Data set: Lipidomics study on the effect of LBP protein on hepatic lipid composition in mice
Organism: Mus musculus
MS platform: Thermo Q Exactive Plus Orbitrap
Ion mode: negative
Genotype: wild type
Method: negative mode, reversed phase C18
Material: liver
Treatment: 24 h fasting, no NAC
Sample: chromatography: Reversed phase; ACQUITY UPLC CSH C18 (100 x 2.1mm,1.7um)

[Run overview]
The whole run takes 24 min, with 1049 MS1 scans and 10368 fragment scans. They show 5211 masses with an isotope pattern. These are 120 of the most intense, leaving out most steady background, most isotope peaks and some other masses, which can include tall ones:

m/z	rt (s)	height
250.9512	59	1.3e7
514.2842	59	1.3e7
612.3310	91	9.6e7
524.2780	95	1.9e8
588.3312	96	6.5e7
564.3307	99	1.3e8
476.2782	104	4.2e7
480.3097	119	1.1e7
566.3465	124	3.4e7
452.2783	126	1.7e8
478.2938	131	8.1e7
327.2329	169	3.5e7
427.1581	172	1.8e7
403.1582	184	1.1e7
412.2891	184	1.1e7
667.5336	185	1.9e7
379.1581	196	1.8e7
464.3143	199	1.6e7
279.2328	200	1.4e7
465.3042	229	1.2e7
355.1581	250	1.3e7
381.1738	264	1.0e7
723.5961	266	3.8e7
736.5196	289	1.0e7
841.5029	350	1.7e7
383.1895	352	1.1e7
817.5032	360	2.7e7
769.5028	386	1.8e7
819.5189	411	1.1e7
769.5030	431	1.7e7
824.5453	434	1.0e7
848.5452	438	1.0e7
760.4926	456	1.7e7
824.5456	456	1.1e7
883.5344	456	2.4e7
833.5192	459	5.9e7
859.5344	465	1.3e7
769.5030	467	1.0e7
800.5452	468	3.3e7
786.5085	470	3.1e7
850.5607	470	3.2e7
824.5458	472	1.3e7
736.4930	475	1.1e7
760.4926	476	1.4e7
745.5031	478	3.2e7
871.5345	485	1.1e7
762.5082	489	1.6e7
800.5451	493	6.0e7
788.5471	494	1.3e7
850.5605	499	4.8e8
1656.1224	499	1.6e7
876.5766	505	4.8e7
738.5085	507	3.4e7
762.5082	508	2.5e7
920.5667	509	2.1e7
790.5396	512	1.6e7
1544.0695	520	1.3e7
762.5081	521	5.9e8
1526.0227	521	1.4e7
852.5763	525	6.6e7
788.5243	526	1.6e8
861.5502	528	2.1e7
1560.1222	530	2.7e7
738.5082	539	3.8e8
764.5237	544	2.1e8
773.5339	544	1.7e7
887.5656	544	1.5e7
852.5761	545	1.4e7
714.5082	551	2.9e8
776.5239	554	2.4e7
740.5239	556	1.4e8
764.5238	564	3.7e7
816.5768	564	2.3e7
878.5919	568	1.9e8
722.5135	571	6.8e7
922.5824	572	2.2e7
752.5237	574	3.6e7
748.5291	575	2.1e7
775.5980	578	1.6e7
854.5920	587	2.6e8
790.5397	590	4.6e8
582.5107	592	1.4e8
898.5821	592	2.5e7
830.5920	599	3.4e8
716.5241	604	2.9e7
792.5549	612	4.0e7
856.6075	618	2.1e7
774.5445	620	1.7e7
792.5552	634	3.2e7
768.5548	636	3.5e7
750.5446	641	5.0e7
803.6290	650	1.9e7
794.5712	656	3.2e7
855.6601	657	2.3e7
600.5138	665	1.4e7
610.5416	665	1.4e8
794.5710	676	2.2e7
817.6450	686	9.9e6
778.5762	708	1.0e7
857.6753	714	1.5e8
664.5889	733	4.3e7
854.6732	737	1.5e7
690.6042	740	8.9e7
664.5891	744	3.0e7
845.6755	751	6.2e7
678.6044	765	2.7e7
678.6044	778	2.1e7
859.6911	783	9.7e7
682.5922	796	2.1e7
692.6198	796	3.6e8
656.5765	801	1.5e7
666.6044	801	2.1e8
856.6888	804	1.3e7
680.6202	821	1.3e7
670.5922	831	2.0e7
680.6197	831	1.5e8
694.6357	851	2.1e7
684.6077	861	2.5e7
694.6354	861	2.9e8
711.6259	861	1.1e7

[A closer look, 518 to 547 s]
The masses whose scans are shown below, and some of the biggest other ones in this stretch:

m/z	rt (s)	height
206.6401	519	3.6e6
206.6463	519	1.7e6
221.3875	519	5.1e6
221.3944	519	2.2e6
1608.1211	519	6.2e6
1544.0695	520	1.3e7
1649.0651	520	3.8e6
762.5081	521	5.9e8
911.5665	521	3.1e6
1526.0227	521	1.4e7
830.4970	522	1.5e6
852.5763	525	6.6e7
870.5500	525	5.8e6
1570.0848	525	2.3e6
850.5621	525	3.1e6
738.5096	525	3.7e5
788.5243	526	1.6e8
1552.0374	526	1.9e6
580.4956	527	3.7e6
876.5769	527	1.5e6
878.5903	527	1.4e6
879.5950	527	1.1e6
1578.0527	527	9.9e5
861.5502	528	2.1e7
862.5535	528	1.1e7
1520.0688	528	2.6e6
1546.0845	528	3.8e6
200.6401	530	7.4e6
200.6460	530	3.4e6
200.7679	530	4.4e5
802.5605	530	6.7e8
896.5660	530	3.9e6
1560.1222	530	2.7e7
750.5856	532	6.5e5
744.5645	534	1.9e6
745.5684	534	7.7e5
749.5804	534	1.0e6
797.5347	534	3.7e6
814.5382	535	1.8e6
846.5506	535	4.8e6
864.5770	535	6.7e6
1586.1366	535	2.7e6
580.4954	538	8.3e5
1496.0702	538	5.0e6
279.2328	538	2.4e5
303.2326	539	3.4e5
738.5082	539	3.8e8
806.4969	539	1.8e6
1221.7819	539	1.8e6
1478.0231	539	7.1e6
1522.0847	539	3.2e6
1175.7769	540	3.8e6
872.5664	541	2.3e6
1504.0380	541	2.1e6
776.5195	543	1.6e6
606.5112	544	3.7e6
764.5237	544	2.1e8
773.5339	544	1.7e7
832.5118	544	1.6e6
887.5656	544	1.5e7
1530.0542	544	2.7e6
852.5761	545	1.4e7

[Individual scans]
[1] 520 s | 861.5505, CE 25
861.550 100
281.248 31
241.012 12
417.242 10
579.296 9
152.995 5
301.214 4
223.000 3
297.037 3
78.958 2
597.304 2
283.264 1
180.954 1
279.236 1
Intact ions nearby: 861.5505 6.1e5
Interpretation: phosphatidylinositol; PI 18:1_18:1; C45H83O13P; [M-H]-. Chain lengths come from the fragments; sn-positions and double-bond positions are open.
Peak assignments: 861.550 C45H82O13P- precursor; 597.304 C27H50O12P-; 417.242 C21H38O6P-; 283.264 C18H35O2-; 281.248 C18H33O2-; 241.012 C6H10O8P-; 223.000 C6H8O7P-; 180.954 C3H2O7P-; 152.995 C3H6O5P-; 78.958 O3P-

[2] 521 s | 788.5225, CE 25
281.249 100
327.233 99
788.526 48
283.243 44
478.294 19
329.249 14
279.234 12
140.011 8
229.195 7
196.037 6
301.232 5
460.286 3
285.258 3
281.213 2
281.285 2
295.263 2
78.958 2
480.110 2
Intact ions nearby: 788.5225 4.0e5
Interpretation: Level 3: PE 18:1_22:6 | C45H76NO8P | [M-H]-.
Peak assignments: 788.526 C45H75NO8P- precursor; 478.294 C23H45NO7P-; 329.249 C22H33O2-; 327.233 C22H31O2-; 283.243 C21H31-; 281.249 C18H33O2-; 279.234 C18H31O2-; 229.195 C17H25-; 196.037 C5H11NO5P-; 140.011 C2H7NO4P-

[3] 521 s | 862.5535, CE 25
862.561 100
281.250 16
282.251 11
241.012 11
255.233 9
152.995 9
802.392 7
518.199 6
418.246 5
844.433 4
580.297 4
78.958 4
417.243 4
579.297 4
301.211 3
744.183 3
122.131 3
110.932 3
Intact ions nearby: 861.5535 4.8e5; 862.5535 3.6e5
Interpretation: Ion formula C45H82O13P-; adduct and structure open. The selected precursor is its M+1 isotope peak.

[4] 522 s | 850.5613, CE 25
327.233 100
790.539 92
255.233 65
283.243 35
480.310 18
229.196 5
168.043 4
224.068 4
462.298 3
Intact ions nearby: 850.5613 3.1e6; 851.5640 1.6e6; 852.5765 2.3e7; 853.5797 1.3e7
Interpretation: PC 16:0_22:6, C46H80NO8P, [M+HCOO]-; phosphatidylcholine by its class-specific fragments.
Peak assignments: 790.539 C45H77NO8P- (loss of C2H4O2); 480.310 C23H47NO7P-; 327.233 C22H31O2-; 283.243 C21H31-; 255.233 C16H31O2-; 229.196 C17H25-; 224.068 C7H15NO5P-; 168.043 C4H11NO4P-

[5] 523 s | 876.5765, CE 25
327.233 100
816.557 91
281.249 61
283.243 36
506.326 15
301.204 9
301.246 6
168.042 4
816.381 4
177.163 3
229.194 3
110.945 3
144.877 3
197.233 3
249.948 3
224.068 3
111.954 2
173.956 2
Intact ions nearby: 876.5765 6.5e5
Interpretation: Level 3: PC 18:1_22:6 | C48H82NO8P | [M+HCOO]-. Chain lengths come from the fragments; sn-positions and double-bond positions are open.
Peak assignments: 327.233 C22H31O2-; 283.243 C21H31-; 281.249 C18H33O2-; 168.042 C4H11NO4P-

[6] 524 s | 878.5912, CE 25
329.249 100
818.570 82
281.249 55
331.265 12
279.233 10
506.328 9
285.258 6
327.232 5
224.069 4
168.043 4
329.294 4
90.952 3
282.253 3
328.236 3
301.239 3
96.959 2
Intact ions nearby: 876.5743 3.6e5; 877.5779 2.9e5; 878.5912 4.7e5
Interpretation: Fragments are those of a phosphatidylcholine. Mass fits PC 18:1_22:5, C48H84NO8P, as [M+HCOO]-.
Peak assignments: 818.570 C47H81NO8P- (loss of C2H4O2); 329.249 C22H33O2-; 327.232 C22H31O2-; 285.258 C21H33-; 281.249 C18H33O2-; 279.233 C18H31O2-; 224.069 C7H15NO5P-

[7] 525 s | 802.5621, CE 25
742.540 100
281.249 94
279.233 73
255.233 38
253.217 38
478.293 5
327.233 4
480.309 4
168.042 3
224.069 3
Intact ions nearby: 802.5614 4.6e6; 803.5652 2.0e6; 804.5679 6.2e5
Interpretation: Level 3: PC 34:2 | C42H80NO8P | [M+HCOO]-.
Peak assignments: 742.540 C41H77NO8P- (loss of C2H4O2); 478.293 C23H45NO7P-; 327.233 C22H31O2-; 281.249 C18H33O2-; 279.233 C18H31O2-; 255.233 C16H31O2-; 253.217 C16H29O2-

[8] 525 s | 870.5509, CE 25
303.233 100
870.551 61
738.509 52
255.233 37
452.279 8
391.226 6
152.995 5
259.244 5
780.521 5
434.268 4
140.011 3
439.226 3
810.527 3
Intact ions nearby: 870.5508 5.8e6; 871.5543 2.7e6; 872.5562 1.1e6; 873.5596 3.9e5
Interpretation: Tentative composition C44H82NNaO12P-. Another ion of the same compound would help confirm this. Estimated probability 0.77.
Peak assignments: 870.551 C44H82NNaO12P- precursor; 738.509 C41H73NO8P-; 303.233 C20H31O2-; 259.244 C19H31-; 255.233 C16H31O2-

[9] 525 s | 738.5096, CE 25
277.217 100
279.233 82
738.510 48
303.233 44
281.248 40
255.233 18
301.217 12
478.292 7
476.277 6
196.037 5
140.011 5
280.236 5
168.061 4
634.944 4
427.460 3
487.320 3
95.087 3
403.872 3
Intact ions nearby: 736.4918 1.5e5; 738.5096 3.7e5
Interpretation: phosphatidylethanolamine; PE 36:4; C41H74NO8P; [M-H]-.
Peak assignments: 738.510 C41H73NO8P- precursor; 476.277 C23H43NO7P-; 303.233 C20H31O2-; 301.217 C20H29O2-; 281.248 C18H33O2-; 279.233 C18H31O2-; 277.217 C18H29O2-; 255.233 C16H31O2-; 196.037 C5H11NO5P-; 140.011 C2H7NO4P-

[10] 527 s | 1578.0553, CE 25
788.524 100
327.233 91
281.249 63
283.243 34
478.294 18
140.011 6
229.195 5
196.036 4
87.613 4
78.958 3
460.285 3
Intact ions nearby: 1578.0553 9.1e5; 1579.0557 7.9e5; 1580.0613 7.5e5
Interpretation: Appears at about the same time as scan 2, and the two masses fit one molecule, C45H76NO8P, as [M-H]- there and [2M-H]- here. So this ion is probably C90H151N2O16P2-.
Peak assignments: 478.294 C23H45NO7P-; 281.249 C18H33O2-; 229.195 C17H25-; 140.011 C2H7NO4P-

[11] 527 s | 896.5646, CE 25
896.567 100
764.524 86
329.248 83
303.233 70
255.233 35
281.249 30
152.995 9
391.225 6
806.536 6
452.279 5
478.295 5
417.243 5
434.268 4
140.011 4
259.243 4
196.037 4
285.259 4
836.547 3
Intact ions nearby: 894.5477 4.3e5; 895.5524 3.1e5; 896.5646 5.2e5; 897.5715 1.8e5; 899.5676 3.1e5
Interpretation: Tentative composition C48H83NO12P-. Another ion of the same compound would help confirm this. Estimated probability 0.71.
Peak assignments: 896.567 C48H83NO12P- precursor; 806.536 C45H77NO9P- (loss of C3H6O3); 764.524 C43H75NO8P-; 452.279 C21H43NO7P-; 417.243 C28H33O3-; 391.225 C19H36O6P-; 329.248 C22H33O2-; 303.233 C20H31O2-; 285.259 C21H33-; 281.249 C18H33O2-; 259.243 C19H31-; 255.233 C16H31O2-; 196.037 C5H11NO5P-; 152.995 C3H6O5P-; 140.011 C2H7NO4P-

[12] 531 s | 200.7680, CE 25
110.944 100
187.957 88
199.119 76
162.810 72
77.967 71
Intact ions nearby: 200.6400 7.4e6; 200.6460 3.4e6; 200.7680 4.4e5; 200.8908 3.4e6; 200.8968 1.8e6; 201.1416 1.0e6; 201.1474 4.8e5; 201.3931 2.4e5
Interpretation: Likely inorganic or metal-containing ion. Estimated probability 0.65. The spectrum may be mixed.

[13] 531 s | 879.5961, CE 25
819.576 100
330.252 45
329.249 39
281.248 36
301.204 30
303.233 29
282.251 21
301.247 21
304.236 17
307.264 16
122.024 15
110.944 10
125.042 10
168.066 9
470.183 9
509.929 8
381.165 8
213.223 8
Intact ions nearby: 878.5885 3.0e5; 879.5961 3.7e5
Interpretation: Lipid PC 40:6 (C48H84NO8P, [M+HCOO]-); chains and positions are not fixed. The selected precursor is its M+1 isotope peak. Estimated probability 0.92.

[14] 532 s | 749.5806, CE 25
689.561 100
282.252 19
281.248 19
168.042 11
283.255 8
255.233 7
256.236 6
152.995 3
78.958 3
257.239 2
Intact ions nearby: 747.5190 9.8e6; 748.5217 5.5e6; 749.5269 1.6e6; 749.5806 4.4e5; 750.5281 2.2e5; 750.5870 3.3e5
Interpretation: Likely formula C39H81N2O6P ([M+HCOO]-, ion C40H82N2O8P-). Estimated probability 0.88. The spectrum may be mixed.
Peak assignments: 689.561 C38H78N2O6P- (loss of C2H4O2); 281.248 C18H33O2-; 255.233 C16H31O2-; 168.042 C4H11NO4P-

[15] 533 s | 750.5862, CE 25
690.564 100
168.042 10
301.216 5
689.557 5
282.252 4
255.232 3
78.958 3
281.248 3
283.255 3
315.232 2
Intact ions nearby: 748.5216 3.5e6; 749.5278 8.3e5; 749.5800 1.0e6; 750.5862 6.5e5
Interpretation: Ion formula C40H82N2O8P-; adduct and structure open. The selected precursor is its M+1 isotope peak.

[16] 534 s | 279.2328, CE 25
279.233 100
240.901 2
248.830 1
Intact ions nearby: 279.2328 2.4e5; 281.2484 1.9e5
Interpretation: Tentative composition C18H31O2-. A better scan would help confirm this.

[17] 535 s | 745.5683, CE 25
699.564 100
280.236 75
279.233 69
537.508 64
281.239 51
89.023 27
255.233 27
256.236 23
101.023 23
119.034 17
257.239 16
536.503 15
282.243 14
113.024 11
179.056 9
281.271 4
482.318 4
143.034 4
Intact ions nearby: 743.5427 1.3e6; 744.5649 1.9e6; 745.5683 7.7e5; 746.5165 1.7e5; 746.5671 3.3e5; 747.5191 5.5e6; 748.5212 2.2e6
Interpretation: Tentative composition C41H78NO10-. The selected precursor is its M+1 isotope peak.

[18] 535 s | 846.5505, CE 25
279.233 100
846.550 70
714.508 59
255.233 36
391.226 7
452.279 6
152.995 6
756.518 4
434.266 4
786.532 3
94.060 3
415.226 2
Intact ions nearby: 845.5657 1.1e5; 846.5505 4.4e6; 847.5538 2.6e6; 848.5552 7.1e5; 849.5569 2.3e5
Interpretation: Likely formula C44H82NO12P ([M-H]-, ion C44H81NO12P-). Estimated probability 0.86.
Peak assignments: 846.550 C44H81NO12P- precursor; 756.518 C41H75NO9P- (loss of C3H6O3); 714.508 C39H73NO8P-; 452.279 C28H38NO4-; 391.226 C19H36O6P-; 279.233 C18H31O2-; 255.233 C16H31O2-; 152.995 C3H6O5P-

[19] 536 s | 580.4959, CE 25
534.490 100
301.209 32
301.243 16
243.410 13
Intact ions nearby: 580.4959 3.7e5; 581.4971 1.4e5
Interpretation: Tentative composition C35H66NO5-. A better scan would help confirm this. Estimated probability 0.84.
Peak assignments: 534.490 C34H64NO3- (loss of CH2O2)

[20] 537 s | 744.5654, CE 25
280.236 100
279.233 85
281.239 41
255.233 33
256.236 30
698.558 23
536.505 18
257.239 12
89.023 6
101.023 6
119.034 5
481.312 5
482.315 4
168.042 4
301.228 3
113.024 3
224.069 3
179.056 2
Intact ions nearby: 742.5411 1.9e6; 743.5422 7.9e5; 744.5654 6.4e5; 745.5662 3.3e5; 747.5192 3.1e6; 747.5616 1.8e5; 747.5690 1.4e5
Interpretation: Tentative composition C41H78NO10-.

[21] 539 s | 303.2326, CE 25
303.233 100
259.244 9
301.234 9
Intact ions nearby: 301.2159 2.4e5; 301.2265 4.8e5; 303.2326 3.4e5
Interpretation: Likely formula C20H32O2 ([M-H]-, ion C20H31O2-). A better scan would help confirm this. Estimated probability 0.84.
Peak assignments: 303.233 C20H31O2- precursor; 259.244 C19H31- (loss of CO2)

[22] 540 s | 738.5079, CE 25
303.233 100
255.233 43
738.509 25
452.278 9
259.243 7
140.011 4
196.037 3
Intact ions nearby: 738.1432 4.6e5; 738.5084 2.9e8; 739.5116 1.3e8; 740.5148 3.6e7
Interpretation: phosphatidylethanolamine; PE 16:0_20:4; C41H74NO8P; [M-H]-.
Peak assignments: 738.509 C41H73NO8P- precursor; 452.278 C21H43NO7P-; 303.233 C20H31O2-; 259.243 C19H31-; 255.233 C16H31O2-

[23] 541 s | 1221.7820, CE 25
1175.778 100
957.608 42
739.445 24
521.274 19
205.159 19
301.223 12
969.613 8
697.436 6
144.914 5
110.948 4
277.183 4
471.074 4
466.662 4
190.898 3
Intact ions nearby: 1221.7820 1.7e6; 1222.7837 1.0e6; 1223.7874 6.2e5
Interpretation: Ion formula C74H109O14-; adduct and structure open. Estimated probability 0.98.
Peak assignments: 1175.778 C73H107O12- (loss of CH2O2); 957.608 C58H85O11-; 205.159 C14H21O-

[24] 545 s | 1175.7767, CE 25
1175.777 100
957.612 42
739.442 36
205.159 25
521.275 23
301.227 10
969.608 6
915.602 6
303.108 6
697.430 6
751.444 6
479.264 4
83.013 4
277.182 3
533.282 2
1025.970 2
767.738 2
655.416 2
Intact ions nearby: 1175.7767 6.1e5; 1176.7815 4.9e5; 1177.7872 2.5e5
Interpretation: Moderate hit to Antioxidant 1010, CC(C)(C)c1cc(CCC(=O)OCC(COC(=O)CCc2cc(C(C)(C)C)c(O)c(C(C)(C)C)c2)(COC(=O)CCc2cc(C(C)(C)C)c(O)c(C(C)(C)C)c2)COC(=O)CCc2cc(C(C)(C)C)c(O)c(C(C)(C)C)c2)cc(C(C)(C)C)c1O; C73H108O12 as [M-H]-. The formula is firmer than the structure.
Peak assignments: 1175.777 C73H107O12- precursor; 969.608 C59H85O11-; 751.444 C44H63O10-; 739.442 C43H63O10-; 697.430 C41H61O9-; 277.182 C17H25O3-; 205.159 C14H21O-

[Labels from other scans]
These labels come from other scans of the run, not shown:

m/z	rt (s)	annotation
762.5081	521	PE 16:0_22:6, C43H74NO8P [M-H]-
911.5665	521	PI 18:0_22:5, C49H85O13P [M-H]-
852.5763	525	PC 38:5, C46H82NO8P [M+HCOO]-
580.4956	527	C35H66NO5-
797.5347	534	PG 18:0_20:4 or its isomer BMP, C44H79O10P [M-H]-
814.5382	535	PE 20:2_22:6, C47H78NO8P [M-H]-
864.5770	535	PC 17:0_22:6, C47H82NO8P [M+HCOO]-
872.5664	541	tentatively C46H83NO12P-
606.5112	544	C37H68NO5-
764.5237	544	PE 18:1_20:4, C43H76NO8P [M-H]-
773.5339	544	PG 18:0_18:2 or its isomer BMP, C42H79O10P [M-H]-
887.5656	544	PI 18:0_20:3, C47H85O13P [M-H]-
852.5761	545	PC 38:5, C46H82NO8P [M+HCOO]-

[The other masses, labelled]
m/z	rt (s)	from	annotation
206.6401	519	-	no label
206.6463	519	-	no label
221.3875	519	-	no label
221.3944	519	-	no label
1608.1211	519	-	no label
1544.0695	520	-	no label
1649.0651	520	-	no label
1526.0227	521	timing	probably [2M-H]- of the molecule that gives 762.5081 (PE 16:0_22:6)
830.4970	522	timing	probably [M-H+HCOONa]- of the molecule that gives 762.5081 (PE 16:0_22:6)
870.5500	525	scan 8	tentatively C44H82NNaO12P-
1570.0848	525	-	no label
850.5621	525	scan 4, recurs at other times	PC 16:0_22:6, C46H80NO8P [M+HCOO]- (perhaps background, or a peak's tail)
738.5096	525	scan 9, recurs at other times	PE 36:4, C41H74NO8P [M-H]- (perhaps background, or a peak's tail)
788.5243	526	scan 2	PE 18:1_22:6, C45H76NO8P [M-H]-
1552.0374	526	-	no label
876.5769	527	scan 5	PC 18:1_22:6, C48H82NO8P [M+HCOO]-
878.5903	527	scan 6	PC 18:1_22:5, C48H84NO8P [M+HCOO]-
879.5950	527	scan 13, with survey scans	probably an isotope peak of 878.5903
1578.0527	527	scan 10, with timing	probably [2M-H]- of the molecule that gives 788.5243 (PE 18:1_22:6)
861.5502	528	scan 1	PI 18:1_18:1, C45H83O13P [M-H]-
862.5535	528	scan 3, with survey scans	probably an isotope peak of 861.5502
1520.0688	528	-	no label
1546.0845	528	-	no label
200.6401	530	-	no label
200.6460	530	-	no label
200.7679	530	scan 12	probably an inorganic or metal-containing ion
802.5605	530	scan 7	PC 34:2, C42H80NO8P [M+HCOO]-
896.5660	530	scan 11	tentatively C48H83NO12P-
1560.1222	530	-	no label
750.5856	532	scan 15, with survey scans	probably an isotope peak of 749.5804
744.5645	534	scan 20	tentatively C41H78NO10-
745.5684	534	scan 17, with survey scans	probably an isotope peak of 744.5645
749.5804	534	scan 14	probably C39H81N2O6P [M+HCOO]- (the spectrum may be mixed)
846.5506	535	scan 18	probably C44H82NO12P [M-H]-
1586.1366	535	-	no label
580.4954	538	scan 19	tentatively C35H66NO5-
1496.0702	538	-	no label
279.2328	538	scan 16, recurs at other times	tentatively C18H31O2- (perhaps background, or a peak's tail)
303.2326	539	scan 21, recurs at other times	probably C20H32O2 [M-H]- (perhaps background, or a peak's tail)
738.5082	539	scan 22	PE 16:0_20:4, C41H74NO8P [M-H]-
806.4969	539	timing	probably [M-H+HCOONa]- of the molecule that gives 738.5082 (PE 16:0_20:4)
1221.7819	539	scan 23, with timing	probably [M+HCOO]- of the molecule that gives 1175.7769 (tentatively Antioxidant 1010 or an isomer), usually a lab contaminant
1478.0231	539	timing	probably [2M-H]- of the molecule that gives 738.5082 (PE 16:0_20:4)
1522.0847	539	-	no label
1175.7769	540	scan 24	tentatively Antioxidant 1010 or an isomer, C73H108O12 [M-H]-, usually a lab contaminant
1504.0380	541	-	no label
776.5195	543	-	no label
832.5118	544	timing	probably [M-H+HCOONa]- of the molecule that gives 764.5237 (PE 18:1_20:4)
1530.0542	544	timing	probably [2M-H]- of the molecule that gives 764.5237 (PE 18:1_20:4)

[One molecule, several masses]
- At 521 s, 3 masses probably come from one molecule, PE 16:0_22:6 (C43H74NO8P): 762.5081 [M-H]-, 830.4970 [M-H+HCOONa]- and 1526.0227 [2M-H]-.
- At 526 s, 2 masses probably come from one molecule, PE 18:1_22:6 (C45H76NO8P): 788.5243 [M-H]- and 1578.0527 [2M-H]-.
- At 539 s, 3 masses probably come from one molecule, PE 16:0_20:4 (C41H74NO8P): 738.5082 [M-H]-, 806.4969 [M-H+HCOONa]- and 1478.0231 [2M-H]-.
- At 540 s, 2 masses probably come from one molecule, tentatively Antioxidant 1010 or an isomer (C73H108O12), usually a lab contaminant: 1175.7769 [M-H]- and 1221.7819 [M+HCOO]-.
- At 544 s, 3 masses probably come from one molecule, PE 18:1_20:4 (C43H76NO8P): 764.5237 [M-H]-, 832.5118 [M-H+HCOONa]- and 1530.0542 [2M-H]-.